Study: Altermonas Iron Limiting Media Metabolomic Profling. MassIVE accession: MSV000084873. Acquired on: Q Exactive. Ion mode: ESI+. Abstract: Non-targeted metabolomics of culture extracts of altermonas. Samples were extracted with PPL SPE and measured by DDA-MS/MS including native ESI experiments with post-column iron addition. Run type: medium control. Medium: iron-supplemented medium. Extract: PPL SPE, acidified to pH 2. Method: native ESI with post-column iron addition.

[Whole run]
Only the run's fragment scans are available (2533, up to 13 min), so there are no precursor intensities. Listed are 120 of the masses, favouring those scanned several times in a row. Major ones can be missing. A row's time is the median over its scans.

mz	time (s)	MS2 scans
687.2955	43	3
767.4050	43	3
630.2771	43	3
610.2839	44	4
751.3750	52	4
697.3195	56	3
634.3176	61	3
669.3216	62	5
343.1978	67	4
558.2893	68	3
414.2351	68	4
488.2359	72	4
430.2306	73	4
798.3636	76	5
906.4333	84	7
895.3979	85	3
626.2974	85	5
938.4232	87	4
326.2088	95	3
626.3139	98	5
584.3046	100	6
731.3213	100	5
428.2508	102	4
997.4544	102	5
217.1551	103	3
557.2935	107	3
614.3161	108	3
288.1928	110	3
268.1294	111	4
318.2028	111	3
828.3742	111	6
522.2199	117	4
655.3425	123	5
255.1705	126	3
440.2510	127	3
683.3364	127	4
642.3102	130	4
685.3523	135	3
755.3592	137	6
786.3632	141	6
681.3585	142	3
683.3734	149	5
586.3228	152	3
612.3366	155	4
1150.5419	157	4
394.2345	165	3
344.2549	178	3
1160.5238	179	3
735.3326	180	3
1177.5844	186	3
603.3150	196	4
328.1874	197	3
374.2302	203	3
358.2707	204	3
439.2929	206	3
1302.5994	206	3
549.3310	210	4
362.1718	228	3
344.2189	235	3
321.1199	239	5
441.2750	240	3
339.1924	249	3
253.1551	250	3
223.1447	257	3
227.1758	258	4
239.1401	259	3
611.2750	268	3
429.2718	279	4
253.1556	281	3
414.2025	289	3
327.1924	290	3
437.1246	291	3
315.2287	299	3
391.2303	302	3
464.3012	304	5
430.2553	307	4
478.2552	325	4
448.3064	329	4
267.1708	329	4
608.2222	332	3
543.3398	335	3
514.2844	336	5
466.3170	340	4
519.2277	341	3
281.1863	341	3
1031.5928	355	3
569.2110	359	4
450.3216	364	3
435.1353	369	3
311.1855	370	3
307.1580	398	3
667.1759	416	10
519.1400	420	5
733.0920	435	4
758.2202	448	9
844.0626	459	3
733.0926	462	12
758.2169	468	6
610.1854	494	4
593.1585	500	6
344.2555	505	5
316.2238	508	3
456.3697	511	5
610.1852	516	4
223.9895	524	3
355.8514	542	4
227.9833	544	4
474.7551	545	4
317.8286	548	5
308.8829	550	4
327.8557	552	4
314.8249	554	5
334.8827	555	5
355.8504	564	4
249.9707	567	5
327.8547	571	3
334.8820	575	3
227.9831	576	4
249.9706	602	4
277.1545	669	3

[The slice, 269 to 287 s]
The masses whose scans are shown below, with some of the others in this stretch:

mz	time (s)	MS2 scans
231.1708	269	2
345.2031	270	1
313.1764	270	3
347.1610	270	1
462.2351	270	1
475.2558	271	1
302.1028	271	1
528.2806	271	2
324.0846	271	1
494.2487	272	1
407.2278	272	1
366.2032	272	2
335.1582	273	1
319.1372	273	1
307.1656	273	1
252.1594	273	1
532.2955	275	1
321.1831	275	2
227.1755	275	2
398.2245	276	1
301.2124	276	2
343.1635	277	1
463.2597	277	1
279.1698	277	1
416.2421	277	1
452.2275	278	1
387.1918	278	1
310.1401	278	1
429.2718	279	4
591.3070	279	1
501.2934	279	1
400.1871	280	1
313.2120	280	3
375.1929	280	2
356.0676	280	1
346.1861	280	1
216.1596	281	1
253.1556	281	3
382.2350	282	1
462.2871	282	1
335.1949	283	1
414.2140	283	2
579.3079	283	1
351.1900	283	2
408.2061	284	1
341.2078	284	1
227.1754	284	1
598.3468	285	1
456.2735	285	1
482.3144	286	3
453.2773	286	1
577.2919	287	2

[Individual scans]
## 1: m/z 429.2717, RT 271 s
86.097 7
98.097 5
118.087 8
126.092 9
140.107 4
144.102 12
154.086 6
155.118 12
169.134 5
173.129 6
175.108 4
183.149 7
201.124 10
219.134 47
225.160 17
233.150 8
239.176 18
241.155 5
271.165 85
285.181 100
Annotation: Best ion formula, uncertain: C20H37N4O6+. A better scan would help confirm this.
Peaks:
- 285.181 C14H25N2O4+
- 271.165 C13H23N2O4+
- 241.155 C12H21N2O3+
- 239.176 C13H23N2O2+
- 233.150 C10H21N2O4+
- 225.160 C12H21N2O2+
- 219.134 C9H19N2O4+
- 201.124 C9H17N2O3+
- 183.149 C10H19N2O+
- 175.108 C7H15N2O3+
- 173.129 C8H17N2O2+
- 169.134 C9H17N2O+
- 155.118 C8H15N2O+
- 154.086 C8H12NO2+
- 144.102 C7H14NO2+
- 140.107 C8H14NO+
- 126.092 C7H12NO+
- 118.087 C5H12NO2+
- 98.097 C6H12N+
- 86.097 C5H12N+

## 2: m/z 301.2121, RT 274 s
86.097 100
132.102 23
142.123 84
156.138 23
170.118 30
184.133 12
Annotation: [M+H]+ of C15H28N2O4; a weak lead is CCCC(=O)NC(C(=O)NC(C(=O)O)C(C)C)C(C)CC or something close to it.
Possible structures for C15H28N2O4 [M+H]+ (probability):
- CCCC(=O)NC(C(=O)NC(C(=O)O)C(C)C)C(C)CC, p=19%
- CCCC(=O)NC(C(=O)NC(C(=O)O)C(C)CC)C(C)C, p=4%
- other, p=77%
Peaks:
- 184.133 C10H18NO2+
- 170.118 C9H16NO2+
- 156.138 C9H18NO+
- 142.123 C8H16NO+
- 132.102 C6H14NO2+
- 86.097 C5H12N+

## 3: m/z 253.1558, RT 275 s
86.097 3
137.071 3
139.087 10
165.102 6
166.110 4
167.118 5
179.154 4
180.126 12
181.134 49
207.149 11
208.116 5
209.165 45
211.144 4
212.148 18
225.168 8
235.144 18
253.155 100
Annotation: Best ion formula, uncertain: C13H21N2O3+. A better scan would help confirm this.
Peaks:
- 253.155 C13H21N2O3+ (precursor)
- 235.144 C13H19N2O2+ (H2O lost)
- 211.144 C11H19N2O2+ (C2H2O lost)
- 209.165 C12H21N2O+ (CO2 lost)
- 207.149 C12H19N2O+ (CH2O2 lost)
- 181.134 C10H17N2O+ (C3H4O2 lost)
- 180.126 C10H16N2O+•
- 179.154 C11H19N2+ (C2H2O3 lost)
- 167.118 C9H15N2O+ (C4H6O2 lost)
- 165.102 C9H13N2O+ (C4H8O2 lost)
- 139.087 C7H11N2O+
- 137.071 C7H9N2O+
- 86.097 C5H12N+

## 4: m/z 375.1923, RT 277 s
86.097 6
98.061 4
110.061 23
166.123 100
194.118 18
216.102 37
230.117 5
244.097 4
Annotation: Likely formula C20H26N2O5 ([M+H]+, ion C20H27N2O5+).
Peaks:
- 244.097 C14H14NO3+
- 230.117 C14H16NO2+
- 216.102 C13H14NO2+
- 194.118 C11H16NO2+
- 166.123 C10H16NO+
- 110.061 C6H8NO+
- 98.061 C5H8NO+
- 86.097 C5H12N+

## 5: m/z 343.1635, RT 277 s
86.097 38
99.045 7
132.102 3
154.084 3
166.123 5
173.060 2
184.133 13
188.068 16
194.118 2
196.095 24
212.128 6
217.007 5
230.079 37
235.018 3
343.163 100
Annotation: Likely formula C17H24N2O4 ([M+Na]+, ion C17H24N2NaO4+).
Peaks:
- 343.163 C17H24N2NaO4+ (precursor)
- 230.079 C11H13NNaO3+
- 212.128 C11H18NO3+
- 196.095 C8H15NNaO3+
- 194.118 C11H16NO2+
- 188.068 C9H11NNaO2+
- 184.133 C10H18NO2+
- 173.060 C11H9O2+
- 166.123 C10H16NO+
- 154.084 C6H13NNaO2+
- 132.102 C6H14NO2+
- 99.045 C5H7O2+
- 86.097 C5H12N+

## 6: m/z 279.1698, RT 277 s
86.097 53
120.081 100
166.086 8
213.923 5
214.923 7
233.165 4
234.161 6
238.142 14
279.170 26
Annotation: [M+H]+ of C15H22N2O3; a weak lead is H-Phe-Leu-OH, CC(C)CC(NC(=O)C(N)Cc1ccccc1)C(=O)O or something close to it.
Peaks:
- 279.170 C15H23N2O3+ (precursor)
- 233.165 C14H21N2O+ (CH2O2 lost)
- 166.086 C9H12NO2+
- 120.081 C8H10N+
- 86.097 C5H12N+

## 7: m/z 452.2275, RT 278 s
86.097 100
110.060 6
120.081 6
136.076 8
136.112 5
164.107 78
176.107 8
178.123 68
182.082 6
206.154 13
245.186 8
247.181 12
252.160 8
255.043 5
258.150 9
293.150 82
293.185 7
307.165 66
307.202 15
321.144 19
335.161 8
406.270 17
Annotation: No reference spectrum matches. No formula scored well. Fragments with one fitting formula: 164.107 C10H14NO+, 136.076 C8H10NO+, 120.081 C8H10N+, 110.060 C6H8NO+, 86.097 C5H12N+. Possible markers: 86.097 (leucine or isoleucine immonium).

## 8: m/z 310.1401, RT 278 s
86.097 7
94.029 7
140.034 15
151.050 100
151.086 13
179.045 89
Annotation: Likely formula C14H19N3O5 ([M+H]+, ion C14H20N3O5+).
Possible structures for C14H19N3O5 [M+H]+ (probability):
- CC(C)CC(NC(=O)CNC(=O)c1ncccc1O)C(=O)O (in silico), p=17%
- CC(C)CC(NC(=O)CNC(=O)c1cccc(=O)[nH]1)C(=O)O (in silico), p=3%
- other, p=80%
Peaks:
- 179.045 C8H7N2O3+
- 151.086 C8H11N2O+
- 151.050 C7H7N2O2+
- 140.034 C6H6NO3+
- 94.029 C5H4NO+
- 86.097 C5H12N+

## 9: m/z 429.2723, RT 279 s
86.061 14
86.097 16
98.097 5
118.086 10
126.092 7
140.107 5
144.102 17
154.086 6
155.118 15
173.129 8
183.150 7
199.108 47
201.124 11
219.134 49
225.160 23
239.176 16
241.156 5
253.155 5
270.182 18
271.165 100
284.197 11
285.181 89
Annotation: Likely formula C20H36N4O6 ([M+H]+, ion C20H37N4O6+). A better scan would help confirm this.
Peaks:
- 285.181 C14H25N2O4+
- 284.197 C14H26N3O3+
- 271.165 C13H23N2O4+
- 270.182 C13H24N3O3+
- 253.155 C13H21N2O3+
- 241.156 C12H21N2O3+
- 239.176 C13H23N2O2+
- 225.160 C12H21N2O2+
- 219.134 C9H19N2O4+
- 201.124 C9H17N2O3+
- 199.108 C9H15N2O3+
- 183.150 C10H19N2O+
- 173.129 C8H17N2O2+
- 155.118 C8H15N2O+
- 154.086 C8H12NO2+
- 144.102 C7H14NO2+
- 140.107 C8H14NO+
- 126.092 C7H12NO+
- 118.086 C5H12NO2+
- 98.097 C6H12N+
- 86.097 C5H12N+
- 86.061 C4H8NO+

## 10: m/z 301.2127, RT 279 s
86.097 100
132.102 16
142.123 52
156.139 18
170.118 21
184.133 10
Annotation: [M+H]+ of C15H28N2O4; a weak lead is CCCC(=O)NC(C(=O)NC(C(=O)O)C(C)C)C(C)CC or something close to it. Likely class: Carboxylic acids and derivatives.
Possible structures for C15H28N2O4 [M+H]+ (probability):
- CCCC(=O)NC(C(=O)NC(C(=O)O)C(C)C)C(C)CC, p=19%
- CCCC(=O)NC(C(=O)NC(C(=O)O)C(C)CC)C(C)C, p=4%
- other, p=77%
Peaks:
- 184.133 C10H18NO2+
- 170.118 C9H16NO2+
- 156.139 C9H18NO+
- 142.123 C8H16NO+
- 132.102 C6H14NO2+
- 86.097 C5H12N+

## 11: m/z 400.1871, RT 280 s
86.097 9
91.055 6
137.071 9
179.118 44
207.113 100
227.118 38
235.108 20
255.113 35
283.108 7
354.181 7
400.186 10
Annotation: Best ion formula, uncertain: C21H26N3O5+.
Peaks:
- 400.186 C21H26N3O5+ (precursor)
- 354.181 C20H24N3O3+ (CH2O2 lost)
- 283.108 C16H15N2O3+
- 255.113 C15H15N2O2+
- 235.108 C12H15N2O3+
- 227.118 C14H15N2O+
- 207.113 C11H15N2O2+
- 179.118 C10H15N2O+
- 137.071 C7H9N2O+
- 91.055 C7H7+
- 86.097 C5H12N+

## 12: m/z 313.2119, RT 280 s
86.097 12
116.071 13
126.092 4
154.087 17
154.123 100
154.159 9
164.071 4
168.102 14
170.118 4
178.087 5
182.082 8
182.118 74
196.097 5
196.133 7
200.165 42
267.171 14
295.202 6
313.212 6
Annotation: Likely formula C16H28N2O4 ([M+H]+, ion C16H29N2O4+).
Peaks:
- 313.212 C16H29N2O4+ (precursor)
- 295.202 C16H27N2O3+ (H2O lost)
- 267.171 C14H23N2O3+ (C2H6O lost)
- 200.165 C11H22NO2+
- 196.133 C11H18NO2+
- 196.097 C10H14NO3+
- 182.118 C10H16NO2+
- 170.118 C9H16NO2+
- 168.102 C9H14NO2+
- 164.071 C9H10NO2+
- 154.159 C10H20N+
- 154.123 C9H16NO+
- 154.087 C8H12NO2+
- 126.092 C7H12NO+
- 116.071 C5H10NO2+
- 86.097 C5H12N+

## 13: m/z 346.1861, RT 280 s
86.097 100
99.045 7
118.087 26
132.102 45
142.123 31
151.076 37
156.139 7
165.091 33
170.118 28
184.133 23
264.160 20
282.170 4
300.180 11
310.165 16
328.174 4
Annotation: Likely formula C16H27NO7 ([M+H]+, ion C16H28NO7+).
Peaks:
- 310.165 C16H24NO5+ (2 H2O lost)
- 300.180 C15H26NO5+ (CH2O2 lost)
- 282.170 C15H24NO4+ (CH2O2 + H2O lost)
- 264.160 C15H22NO3+
- 184.133 C10H18NO2+
- 170.118 C9H16NO2+
- 165.091 C10H13O2+
- 156.139 C9H18NO+
- 151.076 C9H11O2+
- 142.123 C8H16NO+
- 132.102 C6H14NO2+
- 118.087 C5H12NO2+
- 99.045 C5H7O2+
- 86.097 C5H12N+

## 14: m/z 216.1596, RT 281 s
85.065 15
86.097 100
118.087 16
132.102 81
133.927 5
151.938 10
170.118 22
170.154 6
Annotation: Likely formula C11H21NO3 ([M+H]+, ion C11H22NO3+).
Possible structures for C11H21NO3 [M+H]+ (probability):
- 4-methyl-2-(3-methylbutanoylamino)pentanoic acid, CC(C)CC(=O)NC(CC(C)C)C(=O)O (in silico), p=5%
- 4-methyl-2-(2-methylbutanoylamino)pentanoic acid, CCC(C)C(=O)NC(CC(C)C)C(=O)O, p=5%
- other, p=90%
Peaks:
- 170.154 C10H20NO+ (CH2O2 lost)
- 170.118 C9H16NO2+ (C2H6O lost)
- 132.102 C6H14NO2+ (C5H8O lost)
- 118.087 C5H12NO2+ (C6H10O lost)
- 86.097 C5H12N+
- 85.065 C5H9O+

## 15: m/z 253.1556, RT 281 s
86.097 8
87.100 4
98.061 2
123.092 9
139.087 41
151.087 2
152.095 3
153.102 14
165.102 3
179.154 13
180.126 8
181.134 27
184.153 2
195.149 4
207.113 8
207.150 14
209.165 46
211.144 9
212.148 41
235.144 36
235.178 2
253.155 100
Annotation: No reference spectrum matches. No formula scored well. Precursor loses H2O to 235.144, CO2 to 209.165, CH2O2 to 207.150, C2H2O3 to 179.154. Fragments with one fitting formula: 153.102 C8H13N2O+, 151.087 C8H11N2O+, 139.087 C7H11N2O+, 123.092 C7H11N2+, 86.097 C5H12N+. Possible markers: 86.097 (leucine or isoleucine immonium).

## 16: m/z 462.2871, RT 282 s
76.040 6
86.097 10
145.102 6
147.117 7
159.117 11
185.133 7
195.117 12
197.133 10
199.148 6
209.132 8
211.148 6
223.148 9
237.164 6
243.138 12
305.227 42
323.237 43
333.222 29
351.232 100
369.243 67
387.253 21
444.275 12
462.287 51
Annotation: Likely formula C26H39NO6 ([M+H]+, ion C26H40NO6+).
Possible structures for C26H39NO6 [M+H]+ (probability):
- CC(CCC(=O)NCC(=O)O)C1CCC2C3C(=O)CC4CC(O)CCC4(C)C3CC(=O)C12C (in silico), p=19%
- other, p=81%
Peaks:
- 462.287 C26H40NO6+ (precursor)
- 444.275 C26H38NO5+ (H2O lost)
- 387.253 C24H35O4+ (C2H5NO2 lost)
- 369.243 C24H33O3+ (C2H7NO3 lost)
- 351.232 C24H31O2+
- 333.222 C24H29O+
- 323.237 C23H31O+
- 305.227 C23H29+
- 243.138 C16H19O2+
- 237.164 C18H21+
- 223.148 C17H19+
- 211.148 C16H19+
- 209.132 C16H17+
- 199.148 C15H19+
- 197.133 C15H17+
- 195.117 C15H15+
- 185.133 C14H17+
- 159.117 C12H15+
- 147.117 C11H15+
- 145.102 C11H13+
- 86.097 C5H12N+
- 76.040 C2H6NO2+

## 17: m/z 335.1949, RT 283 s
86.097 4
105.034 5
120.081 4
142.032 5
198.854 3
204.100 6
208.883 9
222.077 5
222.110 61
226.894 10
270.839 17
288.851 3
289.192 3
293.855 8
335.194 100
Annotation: Appears at about the same time as scan 12, and together they fit one molecule, C16H28N2O4, as [M+H]+ there and [M+Na]+ here. That would make the ion C16H28N2NaO4+.
Peaks:
- 335.194 C16H28N2NaO4+ (precursor)
- 222.110 C10H17NNaO3+
- 204.100 C10H15NNaO2+
- 120.081 C8H10N+
- 105.034 C7H5O+
- 86.097 C5H12N+

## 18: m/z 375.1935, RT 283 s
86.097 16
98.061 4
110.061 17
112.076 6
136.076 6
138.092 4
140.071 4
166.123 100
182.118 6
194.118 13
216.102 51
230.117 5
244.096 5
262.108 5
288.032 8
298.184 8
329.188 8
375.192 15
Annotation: Likely formula C20H26N2O5 ([M+H]+, ion C20H27N2O5+).
Peaks:
- 375.192 C20H27N2O5+ (precursor)
- 329.188 C19H25N2O3+ (CH2O2 lost)
- 262.108 C14H16NO4+
- 230.117 C14H16NO2+
- 216.102 C13H14NO2+
- 194.118 C11H16NO2+
- 182.118 C10H16NO2+
- 166.123 C10H16NO+
- 140.071 C7H10NO2+
- 138.092 C8H12NO+
- 136.076 C8H10NO+
- 112.076 C6H10NO+
- 110.061 C6H8NO+
- 98.061 C5H8NO+
- 86.097 C5H12N+

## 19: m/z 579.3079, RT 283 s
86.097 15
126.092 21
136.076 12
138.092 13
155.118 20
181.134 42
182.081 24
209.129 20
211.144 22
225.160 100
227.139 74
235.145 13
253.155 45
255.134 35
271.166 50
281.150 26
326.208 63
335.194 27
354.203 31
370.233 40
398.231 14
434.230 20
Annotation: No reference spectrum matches. No formula scored well. Fragments with one fitting formula: 155.118 C8H15N2O+, 138.092 C8H12NO+, 136.076 C8H10NO+, 126.092 C7H12NO+, 86.097 C5H12N+.

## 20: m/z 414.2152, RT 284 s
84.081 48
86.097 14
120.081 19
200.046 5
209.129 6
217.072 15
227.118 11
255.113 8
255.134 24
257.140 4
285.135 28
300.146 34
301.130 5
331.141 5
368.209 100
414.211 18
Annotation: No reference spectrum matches. No formula scored well. Precursor loses CH2O2 to 368.209. Fragments with one fitting formula: 120.081 C8H10N+, 86.097 C5H12N+, 84.081 C5H10N+. Possible markers: 120.081 (phenylalanine immonium), 84.081 (lysine or pipecolate immonium).

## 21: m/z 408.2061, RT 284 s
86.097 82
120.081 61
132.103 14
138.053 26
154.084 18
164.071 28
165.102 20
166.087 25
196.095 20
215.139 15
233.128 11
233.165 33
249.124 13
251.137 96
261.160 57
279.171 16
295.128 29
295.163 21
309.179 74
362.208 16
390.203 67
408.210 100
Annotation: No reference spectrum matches. No formula scored well. Fragments with one fitting formula: 132.103 C6H14NO2+, 120.081 C8H10N+, 86.097 C5H12N+. Possible markers: 120.081 (phenylalanine immonium), 86.097 (leucine or isoleucine immonium).

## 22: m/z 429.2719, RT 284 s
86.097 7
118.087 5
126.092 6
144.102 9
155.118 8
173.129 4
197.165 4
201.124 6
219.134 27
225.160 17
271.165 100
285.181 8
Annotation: Likely formula C20H36N4O6 ([M+H]+, ion C20H37N4O6+). A better scan would help confirm this.
Peaks:
- 285.181 C14H25N2O4+
- 271.165 C13H23N2O4+
- 225.160 C12H21N2O2+
- 219.134 C9H19N2O4+
- 201.124 C9H17N2O3+
- 197.165 C11H21N2O+
- 173.129 C8H17N2O2+
- 155.118 C8H15N2O+
- 144.102 C7H14NO2+
- 126.092 C7H12NO+
- 118.087 C5H12NO2+
- 86.097 C5H12N+

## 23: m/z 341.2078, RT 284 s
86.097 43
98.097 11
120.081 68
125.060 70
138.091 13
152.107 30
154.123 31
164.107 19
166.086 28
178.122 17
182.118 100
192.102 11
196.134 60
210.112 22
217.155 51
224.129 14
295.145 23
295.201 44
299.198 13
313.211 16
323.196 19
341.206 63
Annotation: Likely formula C17H28N2O5 ([M+H]+, ion C17H29N2O5+).
Peaks:
- 341.206 C17H29N2O5+ (precursor)
- 323.196 C17H27N2O4+ (H2O lost)
- 313.211 C16H29N2O4+ (CO lost)
- 299.198 C15H27N2O4+ (C2H2O lost)
- 295.201 C16H27N2O3+ (CH2O2 lost)
- 224.129 C12H18NO3+
- 217.155 C10H21N2O3+
- 210.112 C11H16NO3+
- 196.134 C11H18NO2+
- 192.102 C11H14NO2+
- 182.118 C10H16NO2+
- 178.122 C11H16NO+
- 166.086 C9H12NO2+
- 164.107 C10H14NO+
- 154.123 C9H16NO+
- 152.107 C9H14NO+
- 138.091 C8H12NO+
- 125.060 C7H9O2+
- 120.081 C8H10N+
- 98.097 C6H12N+
- 86.097 C5H12N+

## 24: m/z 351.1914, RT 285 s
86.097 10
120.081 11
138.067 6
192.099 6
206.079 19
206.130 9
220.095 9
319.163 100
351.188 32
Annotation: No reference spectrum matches. No formula scored well. Fragments with one fitting formula: 138.067 C6H8N3O+, 120.081 C8H10N+, 86.097 C5H12N+.

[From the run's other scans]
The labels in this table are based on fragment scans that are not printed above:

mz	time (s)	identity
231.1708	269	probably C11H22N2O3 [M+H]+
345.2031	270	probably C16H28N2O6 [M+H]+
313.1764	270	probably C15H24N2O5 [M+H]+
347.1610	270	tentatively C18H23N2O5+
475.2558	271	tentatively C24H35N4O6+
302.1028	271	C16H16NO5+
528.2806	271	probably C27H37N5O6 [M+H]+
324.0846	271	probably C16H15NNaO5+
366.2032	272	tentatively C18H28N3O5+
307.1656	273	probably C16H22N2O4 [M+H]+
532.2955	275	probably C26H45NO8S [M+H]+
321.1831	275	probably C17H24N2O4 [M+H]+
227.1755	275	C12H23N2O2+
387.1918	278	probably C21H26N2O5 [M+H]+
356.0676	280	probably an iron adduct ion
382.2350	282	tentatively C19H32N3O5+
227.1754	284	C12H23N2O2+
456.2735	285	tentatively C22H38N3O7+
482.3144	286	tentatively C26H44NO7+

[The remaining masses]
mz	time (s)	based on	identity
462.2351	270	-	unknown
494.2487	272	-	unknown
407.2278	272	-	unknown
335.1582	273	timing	probably [M+Na]+ of the molecule that gives 313.1764 (C15H24N2O5)
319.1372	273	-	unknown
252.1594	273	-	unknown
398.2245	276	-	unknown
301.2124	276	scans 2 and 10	tentatively CCCC(=O)NC(C(=O)NC(C(=O)O)C(C)C)C(C)CC or an isomer, C15H28N2O4 [M+H]+
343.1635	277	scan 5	probably C17H24N2O4 [M+Na]+
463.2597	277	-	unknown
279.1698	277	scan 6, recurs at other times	tentatively H-Phe-Leu-OH or an isomer, C15H22N2O3 [M+H]+ (perhaps background, or a peak's tail)
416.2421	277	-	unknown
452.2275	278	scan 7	unknown
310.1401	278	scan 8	probably C14H19N3O5 [M+H]+
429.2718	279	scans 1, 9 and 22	probably C20H36N4O6 [M+H]+
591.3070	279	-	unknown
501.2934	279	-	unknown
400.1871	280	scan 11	tentatively C21H26N3O5+
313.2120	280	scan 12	probably C16H28N2O4 [M+H]+
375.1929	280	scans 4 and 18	probably C20H26N2O5 [M+H]+
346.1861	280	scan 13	probably C16H27NO7 [M+H]+
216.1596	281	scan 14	probably C11H21NO3 [M+H]+
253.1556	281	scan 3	tentatively C13H21N2O3+
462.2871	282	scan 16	probably C26H39NO6 [M+H]+
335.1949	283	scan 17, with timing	probably [M+Na]+ of the molecule that gives 313.2120 (C16H28N2O4)
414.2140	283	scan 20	unknown
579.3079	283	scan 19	unknown
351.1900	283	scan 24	unknown
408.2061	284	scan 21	unknown
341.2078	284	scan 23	probably C17H28N2O5 [M+H]+
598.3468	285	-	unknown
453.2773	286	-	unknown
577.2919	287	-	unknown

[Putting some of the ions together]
- At 270 s, 2 masses probably come from one molecule, C15H24N2O5: 313.1764 [M+H]+ and 335.1582 [M+Na]+.
- At 280 s, 2 masses probably come from one molecule, C16H28N2O4: 313.2120 [M+H]+ and 335.1949 [M+Na]+.